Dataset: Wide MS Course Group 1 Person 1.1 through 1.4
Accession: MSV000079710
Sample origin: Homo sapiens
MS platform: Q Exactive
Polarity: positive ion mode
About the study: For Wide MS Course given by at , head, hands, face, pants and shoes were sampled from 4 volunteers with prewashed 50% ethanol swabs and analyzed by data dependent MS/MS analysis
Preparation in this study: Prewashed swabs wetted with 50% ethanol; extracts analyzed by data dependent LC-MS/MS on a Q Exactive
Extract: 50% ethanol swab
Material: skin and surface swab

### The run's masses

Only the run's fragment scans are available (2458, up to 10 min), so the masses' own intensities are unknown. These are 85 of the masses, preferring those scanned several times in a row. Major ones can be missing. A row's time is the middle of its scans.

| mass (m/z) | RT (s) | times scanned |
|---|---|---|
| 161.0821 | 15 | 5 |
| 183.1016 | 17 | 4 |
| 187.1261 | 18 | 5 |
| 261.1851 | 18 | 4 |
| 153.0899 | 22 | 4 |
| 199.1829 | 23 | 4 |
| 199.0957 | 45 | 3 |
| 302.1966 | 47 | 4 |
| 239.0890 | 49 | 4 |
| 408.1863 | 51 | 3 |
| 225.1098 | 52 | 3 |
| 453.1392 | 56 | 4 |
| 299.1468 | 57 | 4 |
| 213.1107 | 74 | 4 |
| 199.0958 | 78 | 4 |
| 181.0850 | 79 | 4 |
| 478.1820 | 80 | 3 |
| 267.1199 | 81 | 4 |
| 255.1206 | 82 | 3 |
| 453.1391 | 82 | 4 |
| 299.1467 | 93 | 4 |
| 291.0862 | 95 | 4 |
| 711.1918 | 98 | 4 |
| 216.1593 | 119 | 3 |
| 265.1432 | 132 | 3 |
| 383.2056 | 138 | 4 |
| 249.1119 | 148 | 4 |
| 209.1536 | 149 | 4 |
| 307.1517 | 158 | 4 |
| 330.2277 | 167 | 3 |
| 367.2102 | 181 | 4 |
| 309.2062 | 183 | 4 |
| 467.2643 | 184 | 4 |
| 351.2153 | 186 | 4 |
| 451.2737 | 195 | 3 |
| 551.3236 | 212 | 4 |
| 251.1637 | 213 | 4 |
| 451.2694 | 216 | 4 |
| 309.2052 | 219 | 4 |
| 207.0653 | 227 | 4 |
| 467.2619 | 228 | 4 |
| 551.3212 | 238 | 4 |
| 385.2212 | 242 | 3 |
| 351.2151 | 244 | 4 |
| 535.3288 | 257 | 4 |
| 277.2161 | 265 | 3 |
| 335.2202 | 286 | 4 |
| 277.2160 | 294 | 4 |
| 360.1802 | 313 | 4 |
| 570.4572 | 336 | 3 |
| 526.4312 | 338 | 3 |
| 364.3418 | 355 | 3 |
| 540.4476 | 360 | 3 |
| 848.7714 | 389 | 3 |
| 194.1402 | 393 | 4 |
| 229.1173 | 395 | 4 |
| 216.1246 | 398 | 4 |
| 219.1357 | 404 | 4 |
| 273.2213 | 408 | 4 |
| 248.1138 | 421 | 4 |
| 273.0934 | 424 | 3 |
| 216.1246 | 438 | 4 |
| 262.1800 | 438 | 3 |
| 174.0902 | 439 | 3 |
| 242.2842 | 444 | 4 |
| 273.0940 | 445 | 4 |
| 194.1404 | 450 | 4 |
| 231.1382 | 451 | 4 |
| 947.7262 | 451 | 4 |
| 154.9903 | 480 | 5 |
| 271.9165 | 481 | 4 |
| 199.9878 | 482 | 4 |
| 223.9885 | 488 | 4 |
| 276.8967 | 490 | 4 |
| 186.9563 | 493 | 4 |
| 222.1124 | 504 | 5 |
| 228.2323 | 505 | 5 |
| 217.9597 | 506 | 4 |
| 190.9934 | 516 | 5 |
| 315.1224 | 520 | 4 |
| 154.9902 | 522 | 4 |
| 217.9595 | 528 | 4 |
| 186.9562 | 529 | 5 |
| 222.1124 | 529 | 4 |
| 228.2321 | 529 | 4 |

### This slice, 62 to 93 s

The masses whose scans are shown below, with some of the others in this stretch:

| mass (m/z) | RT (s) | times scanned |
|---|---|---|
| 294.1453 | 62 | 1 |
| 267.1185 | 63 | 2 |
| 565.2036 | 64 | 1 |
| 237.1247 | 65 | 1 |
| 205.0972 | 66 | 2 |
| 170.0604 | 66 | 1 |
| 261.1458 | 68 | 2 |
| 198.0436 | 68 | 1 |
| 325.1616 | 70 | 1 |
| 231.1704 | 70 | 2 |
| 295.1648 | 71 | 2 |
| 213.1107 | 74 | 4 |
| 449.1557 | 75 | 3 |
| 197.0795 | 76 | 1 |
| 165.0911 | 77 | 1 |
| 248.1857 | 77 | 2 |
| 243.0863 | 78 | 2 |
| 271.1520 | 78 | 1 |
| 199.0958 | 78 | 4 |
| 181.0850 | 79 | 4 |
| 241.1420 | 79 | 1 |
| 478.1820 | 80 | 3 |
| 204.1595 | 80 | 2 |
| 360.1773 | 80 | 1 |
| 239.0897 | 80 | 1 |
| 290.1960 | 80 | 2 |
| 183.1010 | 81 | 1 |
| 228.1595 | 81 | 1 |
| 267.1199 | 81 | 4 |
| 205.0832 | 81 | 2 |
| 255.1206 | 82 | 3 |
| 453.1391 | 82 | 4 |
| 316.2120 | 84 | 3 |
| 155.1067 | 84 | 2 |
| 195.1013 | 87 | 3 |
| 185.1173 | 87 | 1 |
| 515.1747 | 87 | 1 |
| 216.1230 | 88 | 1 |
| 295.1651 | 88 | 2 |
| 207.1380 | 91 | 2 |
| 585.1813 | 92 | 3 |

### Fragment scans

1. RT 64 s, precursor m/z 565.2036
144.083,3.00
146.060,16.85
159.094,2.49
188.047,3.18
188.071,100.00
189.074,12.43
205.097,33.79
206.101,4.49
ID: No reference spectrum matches. No formula scored well.

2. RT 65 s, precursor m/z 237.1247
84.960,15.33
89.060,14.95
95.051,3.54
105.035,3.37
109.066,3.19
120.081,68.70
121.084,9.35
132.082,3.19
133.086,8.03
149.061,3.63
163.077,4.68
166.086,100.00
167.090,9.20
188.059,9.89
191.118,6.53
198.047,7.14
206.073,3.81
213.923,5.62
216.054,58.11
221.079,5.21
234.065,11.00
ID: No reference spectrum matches. No formula scored well. By mass alone: 133.086 C6H13O3+, 120.081 C8H10N+, 89.060 C4H9O2+. Often a marker: 120.081 (phenylalanine immonium); isomers are possible.

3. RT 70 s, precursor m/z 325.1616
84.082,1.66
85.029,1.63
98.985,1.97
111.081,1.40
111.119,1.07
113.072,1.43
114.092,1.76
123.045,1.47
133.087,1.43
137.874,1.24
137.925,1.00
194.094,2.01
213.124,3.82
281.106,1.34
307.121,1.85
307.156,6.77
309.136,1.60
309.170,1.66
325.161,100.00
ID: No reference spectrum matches. No formula scored well. By mass alone: 133.087 C6H13O3+, 123.045 C7H7O2+. Often a marker: 133.087 (polyethylene glycol unit); isomers are possible.

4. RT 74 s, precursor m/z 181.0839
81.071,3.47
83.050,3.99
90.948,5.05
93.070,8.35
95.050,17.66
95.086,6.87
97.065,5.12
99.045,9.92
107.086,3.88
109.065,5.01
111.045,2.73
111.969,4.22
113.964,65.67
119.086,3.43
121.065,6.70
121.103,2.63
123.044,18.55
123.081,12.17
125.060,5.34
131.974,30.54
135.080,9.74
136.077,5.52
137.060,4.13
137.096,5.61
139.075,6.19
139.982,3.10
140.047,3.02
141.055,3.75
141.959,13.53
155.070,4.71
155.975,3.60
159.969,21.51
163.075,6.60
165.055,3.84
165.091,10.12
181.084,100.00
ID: Tentative composition C8H14NaO3+. This spectrum alone may not be enough to confirm it.

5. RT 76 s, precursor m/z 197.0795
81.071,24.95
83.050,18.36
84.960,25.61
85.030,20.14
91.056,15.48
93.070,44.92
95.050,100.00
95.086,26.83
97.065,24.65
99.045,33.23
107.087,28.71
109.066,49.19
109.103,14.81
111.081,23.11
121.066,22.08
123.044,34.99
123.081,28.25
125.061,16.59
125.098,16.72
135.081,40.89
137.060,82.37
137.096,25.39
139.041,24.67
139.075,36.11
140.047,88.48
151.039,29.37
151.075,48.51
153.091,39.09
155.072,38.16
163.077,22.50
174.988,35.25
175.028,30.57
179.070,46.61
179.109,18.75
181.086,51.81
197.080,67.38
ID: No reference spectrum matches. No formula scored well. Neutral losses: H2O to 179.070, CO2 to 153.091, CH2O2 to 151.075. By mass alone: 137.096 C9H13O+, 123.044 C7H7O2+, 111.081 C7H11O+, 99.045 C5H7O2+, 97.065 C6H9O+, 95.086 C7H11+, 95.050 C6H7O+, 93.070 C7H9+.

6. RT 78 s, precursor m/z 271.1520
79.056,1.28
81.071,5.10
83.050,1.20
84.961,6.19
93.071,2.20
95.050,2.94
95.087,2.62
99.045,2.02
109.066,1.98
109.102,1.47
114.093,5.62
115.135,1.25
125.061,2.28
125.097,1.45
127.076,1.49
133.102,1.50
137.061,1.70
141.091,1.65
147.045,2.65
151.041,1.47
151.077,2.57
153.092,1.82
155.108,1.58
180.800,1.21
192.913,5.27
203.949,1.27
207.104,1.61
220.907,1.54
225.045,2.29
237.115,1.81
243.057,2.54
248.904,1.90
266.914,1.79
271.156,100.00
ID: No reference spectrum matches. No formula scored well.

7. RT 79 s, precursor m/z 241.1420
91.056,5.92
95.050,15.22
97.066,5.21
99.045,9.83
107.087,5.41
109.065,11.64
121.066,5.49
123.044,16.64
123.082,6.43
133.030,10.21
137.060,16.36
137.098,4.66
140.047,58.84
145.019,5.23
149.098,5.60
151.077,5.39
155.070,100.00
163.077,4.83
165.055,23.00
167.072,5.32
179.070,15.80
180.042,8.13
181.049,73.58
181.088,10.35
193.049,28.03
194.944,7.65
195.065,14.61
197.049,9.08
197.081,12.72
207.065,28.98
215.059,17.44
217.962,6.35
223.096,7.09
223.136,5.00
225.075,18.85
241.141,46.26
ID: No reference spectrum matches. No formula scored well. By mass alone: 155.070 C8H11O3+, 123.044 C7H7O2+, 109.065 C7H9O+, 95.050 C6H7O+.

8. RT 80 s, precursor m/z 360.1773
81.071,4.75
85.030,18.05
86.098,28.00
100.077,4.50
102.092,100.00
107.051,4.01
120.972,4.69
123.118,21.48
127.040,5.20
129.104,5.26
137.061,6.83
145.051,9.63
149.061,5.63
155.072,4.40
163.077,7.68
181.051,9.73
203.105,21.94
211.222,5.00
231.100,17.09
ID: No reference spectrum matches. No formula scored well. By mass alone: 145.051 C7H5N4+, 102.092 C5H12NO+.

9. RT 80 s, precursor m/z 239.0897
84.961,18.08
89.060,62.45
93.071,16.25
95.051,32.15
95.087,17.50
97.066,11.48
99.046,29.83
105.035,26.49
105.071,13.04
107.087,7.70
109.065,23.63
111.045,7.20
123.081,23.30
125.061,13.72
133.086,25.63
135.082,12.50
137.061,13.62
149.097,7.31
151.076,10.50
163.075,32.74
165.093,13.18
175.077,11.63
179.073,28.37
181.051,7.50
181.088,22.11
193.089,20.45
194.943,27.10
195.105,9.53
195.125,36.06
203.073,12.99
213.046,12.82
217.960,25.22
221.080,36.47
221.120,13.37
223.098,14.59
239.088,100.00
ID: Tentative composition C10H16NaO5+. Another ion of the same compound would help confirm this.

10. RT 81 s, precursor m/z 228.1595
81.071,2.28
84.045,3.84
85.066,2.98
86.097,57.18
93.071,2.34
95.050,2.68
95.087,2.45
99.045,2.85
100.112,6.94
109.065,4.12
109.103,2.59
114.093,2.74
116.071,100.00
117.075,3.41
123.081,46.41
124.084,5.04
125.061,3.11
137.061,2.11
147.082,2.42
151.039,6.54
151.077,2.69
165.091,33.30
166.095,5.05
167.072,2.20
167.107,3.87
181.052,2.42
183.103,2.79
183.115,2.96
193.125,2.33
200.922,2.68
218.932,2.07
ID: Ion C12H22NO3+, likely [M+H]+ of C12H21NO3; structure open.
Annotated peaks: 165.091 C10H13O2+ | 116.071 C5H10NO2+ | 109.065 C7H9O+ | 100.112 C6H14N+ | 86.097 C5H12N+

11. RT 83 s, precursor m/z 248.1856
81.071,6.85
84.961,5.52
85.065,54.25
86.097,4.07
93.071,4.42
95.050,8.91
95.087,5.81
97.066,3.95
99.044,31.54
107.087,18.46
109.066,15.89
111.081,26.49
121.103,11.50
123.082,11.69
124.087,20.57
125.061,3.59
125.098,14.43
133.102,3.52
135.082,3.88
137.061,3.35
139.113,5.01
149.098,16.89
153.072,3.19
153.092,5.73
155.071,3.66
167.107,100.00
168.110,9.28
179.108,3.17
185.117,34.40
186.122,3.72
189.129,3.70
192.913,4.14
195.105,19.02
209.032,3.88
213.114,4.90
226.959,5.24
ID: Ion C12H26NO4+, likely [M+NH4]+ of C12H22O4; structure open.
Annotated peaks: 185.117 C10H17O3+ | 167.107 C10H15O2+ | 111.081 C7H11O+ | 99.044 C5H7O2+ | 95.050 C6H7O+ | 85.065 C5H9O+ | 81.071 C6H9+

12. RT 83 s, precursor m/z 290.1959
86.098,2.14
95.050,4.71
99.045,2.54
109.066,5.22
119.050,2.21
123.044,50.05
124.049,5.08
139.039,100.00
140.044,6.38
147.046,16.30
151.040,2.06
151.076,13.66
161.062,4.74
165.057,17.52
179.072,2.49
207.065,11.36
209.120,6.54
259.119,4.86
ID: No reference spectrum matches. No formula scored well.

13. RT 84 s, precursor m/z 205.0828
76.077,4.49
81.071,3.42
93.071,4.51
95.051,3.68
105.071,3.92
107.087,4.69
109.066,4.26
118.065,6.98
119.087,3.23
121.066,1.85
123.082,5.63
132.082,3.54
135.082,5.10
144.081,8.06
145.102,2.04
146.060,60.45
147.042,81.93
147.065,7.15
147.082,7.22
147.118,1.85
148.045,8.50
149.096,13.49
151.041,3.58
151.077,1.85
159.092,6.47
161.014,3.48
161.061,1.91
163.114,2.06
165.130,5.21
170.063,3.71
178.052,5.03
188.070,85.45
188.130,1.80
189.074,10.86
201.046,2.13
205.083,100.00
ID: Tentative composition C10H14NaO3+.

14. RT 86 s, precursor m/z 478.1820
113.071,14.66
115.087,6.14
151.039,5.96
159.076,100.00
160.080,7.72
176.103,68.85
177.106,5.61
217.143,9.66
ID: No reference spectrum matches. Formula candidates: C22H28N3O9+ 0.50. Top candidate: [M+H]+ of C22H27N3O9. If C22H28N3O9+: assigned product ions: 217.143 C11H21O4+, 176.103 C6H14N3O3+, 159.076 C6H11N2O3+, 151.039 C8H7O3+, 115.087 C5H11N2O+, 113.071 C5H9N2O+.

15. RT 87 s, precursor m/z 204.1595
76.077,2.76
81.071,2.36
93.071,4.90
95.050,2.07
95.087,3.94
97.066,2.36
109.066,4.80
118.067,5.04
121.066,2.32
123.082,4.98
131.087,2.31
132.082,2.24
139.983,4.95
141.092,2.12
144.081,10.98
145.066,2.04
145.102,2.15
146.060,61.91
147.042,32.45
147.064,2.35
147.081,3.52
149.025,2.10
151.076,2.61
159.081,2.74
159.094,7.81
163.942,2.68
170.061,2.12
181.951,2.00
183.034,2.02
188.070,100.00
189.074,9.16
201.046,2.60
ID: Tentative composition C10H22NO3+. This spectrum alone may not be enough to confirm it. Some main peaks are unassigned, so the spectrum may be mixed.

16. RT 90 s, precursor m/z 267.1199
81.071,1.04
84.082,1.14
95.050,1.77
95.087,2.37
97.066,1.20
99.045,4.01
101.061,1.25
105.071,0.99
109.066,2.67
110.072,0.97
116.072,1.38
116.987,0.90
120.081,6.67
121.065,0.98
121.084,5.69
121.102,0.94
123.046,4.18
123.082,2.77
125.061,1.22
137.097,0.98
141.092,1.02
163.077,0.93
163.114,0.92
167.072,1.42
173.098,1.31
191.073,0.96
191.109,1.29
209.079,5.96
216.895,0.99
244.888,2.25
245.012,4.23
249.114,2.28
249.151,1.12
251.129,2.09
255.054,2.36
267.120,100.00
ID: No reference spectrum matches. No formula scored well. By mass alone: 120.081 C8H10N+. Often a marker: 120.081 (phenylalanine immonium); isomers are possible.

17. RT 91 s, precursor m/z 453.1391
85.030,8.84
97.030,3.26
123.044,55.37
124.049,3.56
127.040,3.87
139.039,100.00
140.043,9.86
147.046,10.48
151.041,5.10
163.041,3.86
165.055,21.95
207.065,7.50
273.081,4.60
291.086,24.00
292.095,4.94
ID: Tentatively Catechin 7-O-glucopyranoside, OCC1OC(Oc2cc(O)c3c(c2)OC(c2ccc(O)c(O)c2)C(O)C3)C(O)C(O)C1O or a related isomer (C21H24O11, [M+H]+). Likely class: Flavonoids.
Annotated peaks: 291.086 C15H15O6+ | 207.065 C11H11O4+ | 165.055 C9H9O3+ | 139.039 C7H7O3+ | 123.044 C7H7O2+

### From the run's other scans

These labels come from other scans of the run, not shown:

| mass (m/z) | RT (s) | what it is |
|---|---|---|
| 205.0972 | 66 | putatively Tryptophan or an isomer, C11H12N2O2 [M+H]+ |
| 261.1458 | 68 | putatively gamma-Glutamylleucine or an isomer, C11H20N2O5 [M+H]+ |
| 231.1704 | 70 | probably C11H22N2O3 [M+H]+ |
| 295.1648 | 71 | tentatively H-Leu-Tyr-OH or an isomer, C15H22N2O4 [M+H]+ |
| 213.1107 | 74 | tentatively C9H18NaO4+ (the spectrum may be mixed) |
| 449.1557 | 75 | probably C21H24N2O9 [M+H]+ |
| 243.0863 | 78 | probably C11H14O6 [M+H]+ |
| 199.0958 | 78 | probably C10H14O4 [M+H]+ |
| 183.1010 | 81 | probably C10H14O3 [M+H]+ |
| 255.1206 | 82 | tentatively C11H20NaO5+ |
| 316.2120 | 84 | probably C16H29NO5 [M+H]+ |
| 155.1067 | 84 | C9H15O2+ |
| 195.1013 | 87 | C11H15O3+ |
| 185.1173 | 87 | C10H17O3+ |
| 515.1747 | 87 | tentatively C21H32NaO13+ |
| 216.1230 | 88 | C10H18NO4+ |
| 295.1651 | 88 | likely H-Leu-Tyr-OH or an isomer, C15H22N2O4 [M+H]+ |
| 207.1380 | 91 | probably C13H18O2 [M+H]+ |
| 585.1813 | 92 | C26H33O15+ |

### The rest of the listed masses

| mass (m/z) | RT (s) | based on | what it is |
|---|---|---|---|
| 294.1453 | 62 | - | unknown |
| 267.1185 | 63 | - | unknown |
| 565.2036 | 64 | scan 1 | unknown |
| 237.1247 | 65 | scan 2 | unknown |
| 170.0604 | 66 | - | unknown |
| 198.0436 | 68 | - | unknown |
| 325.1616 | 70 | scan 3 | unknown |
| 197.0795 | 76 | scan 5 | unknown |
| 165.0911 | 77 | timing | probably [M+H-H2O]+ of the molecule that gives 183.1010 (C10H14O3) |
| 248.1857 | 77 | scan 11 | probably C12H22O4 [M+NH4]+ |
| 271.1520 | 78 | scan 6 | unknown |
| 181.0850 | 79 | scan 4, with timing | tentatively C8H14NaO3+, though it may just be [M+H-H2O]+ of the molecule that gives 199.0958 (C10H14O4) |
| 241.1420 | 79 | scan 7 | unknown |
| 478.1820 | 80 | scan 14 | unknown |
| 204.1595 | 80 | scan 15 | tentatively C10H22NO3+ (the spectrum may be mixed) |
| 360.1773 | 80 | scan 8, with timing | probably [M+2Na-H]+ of the molecule that gives 316.2120 (C16H29NO5) |
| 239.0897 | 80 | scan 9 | tentatively C10H16NaO5+ |
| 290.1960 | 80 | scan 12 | unknown |
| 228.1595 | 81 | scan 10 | probably C12H21NO3 [M+H]+ |
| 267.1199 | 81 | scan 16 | unknown |
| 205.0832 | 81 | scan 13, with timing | probably [M+Na]+ of the molecule that gives 183.1010 (C10H14O3) |
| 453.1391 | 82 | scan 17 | tentatively Catechin 7-O-glucopyranoside or an isomer, C21H24O11 [M+H]+ |

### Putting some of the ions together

- At 81 s, 3 masses probably come from one molecule, C10H14O3: 183.1010 [M+H]+, 205.0832 [M+Na]+ and 165.0911 [M+H-H2O]+.
- At 84 s, 2 masses probably come from one molecule, C16H29NO5: 316.2120 [M+H]+ and 360.1773 [M+2Na-H]+.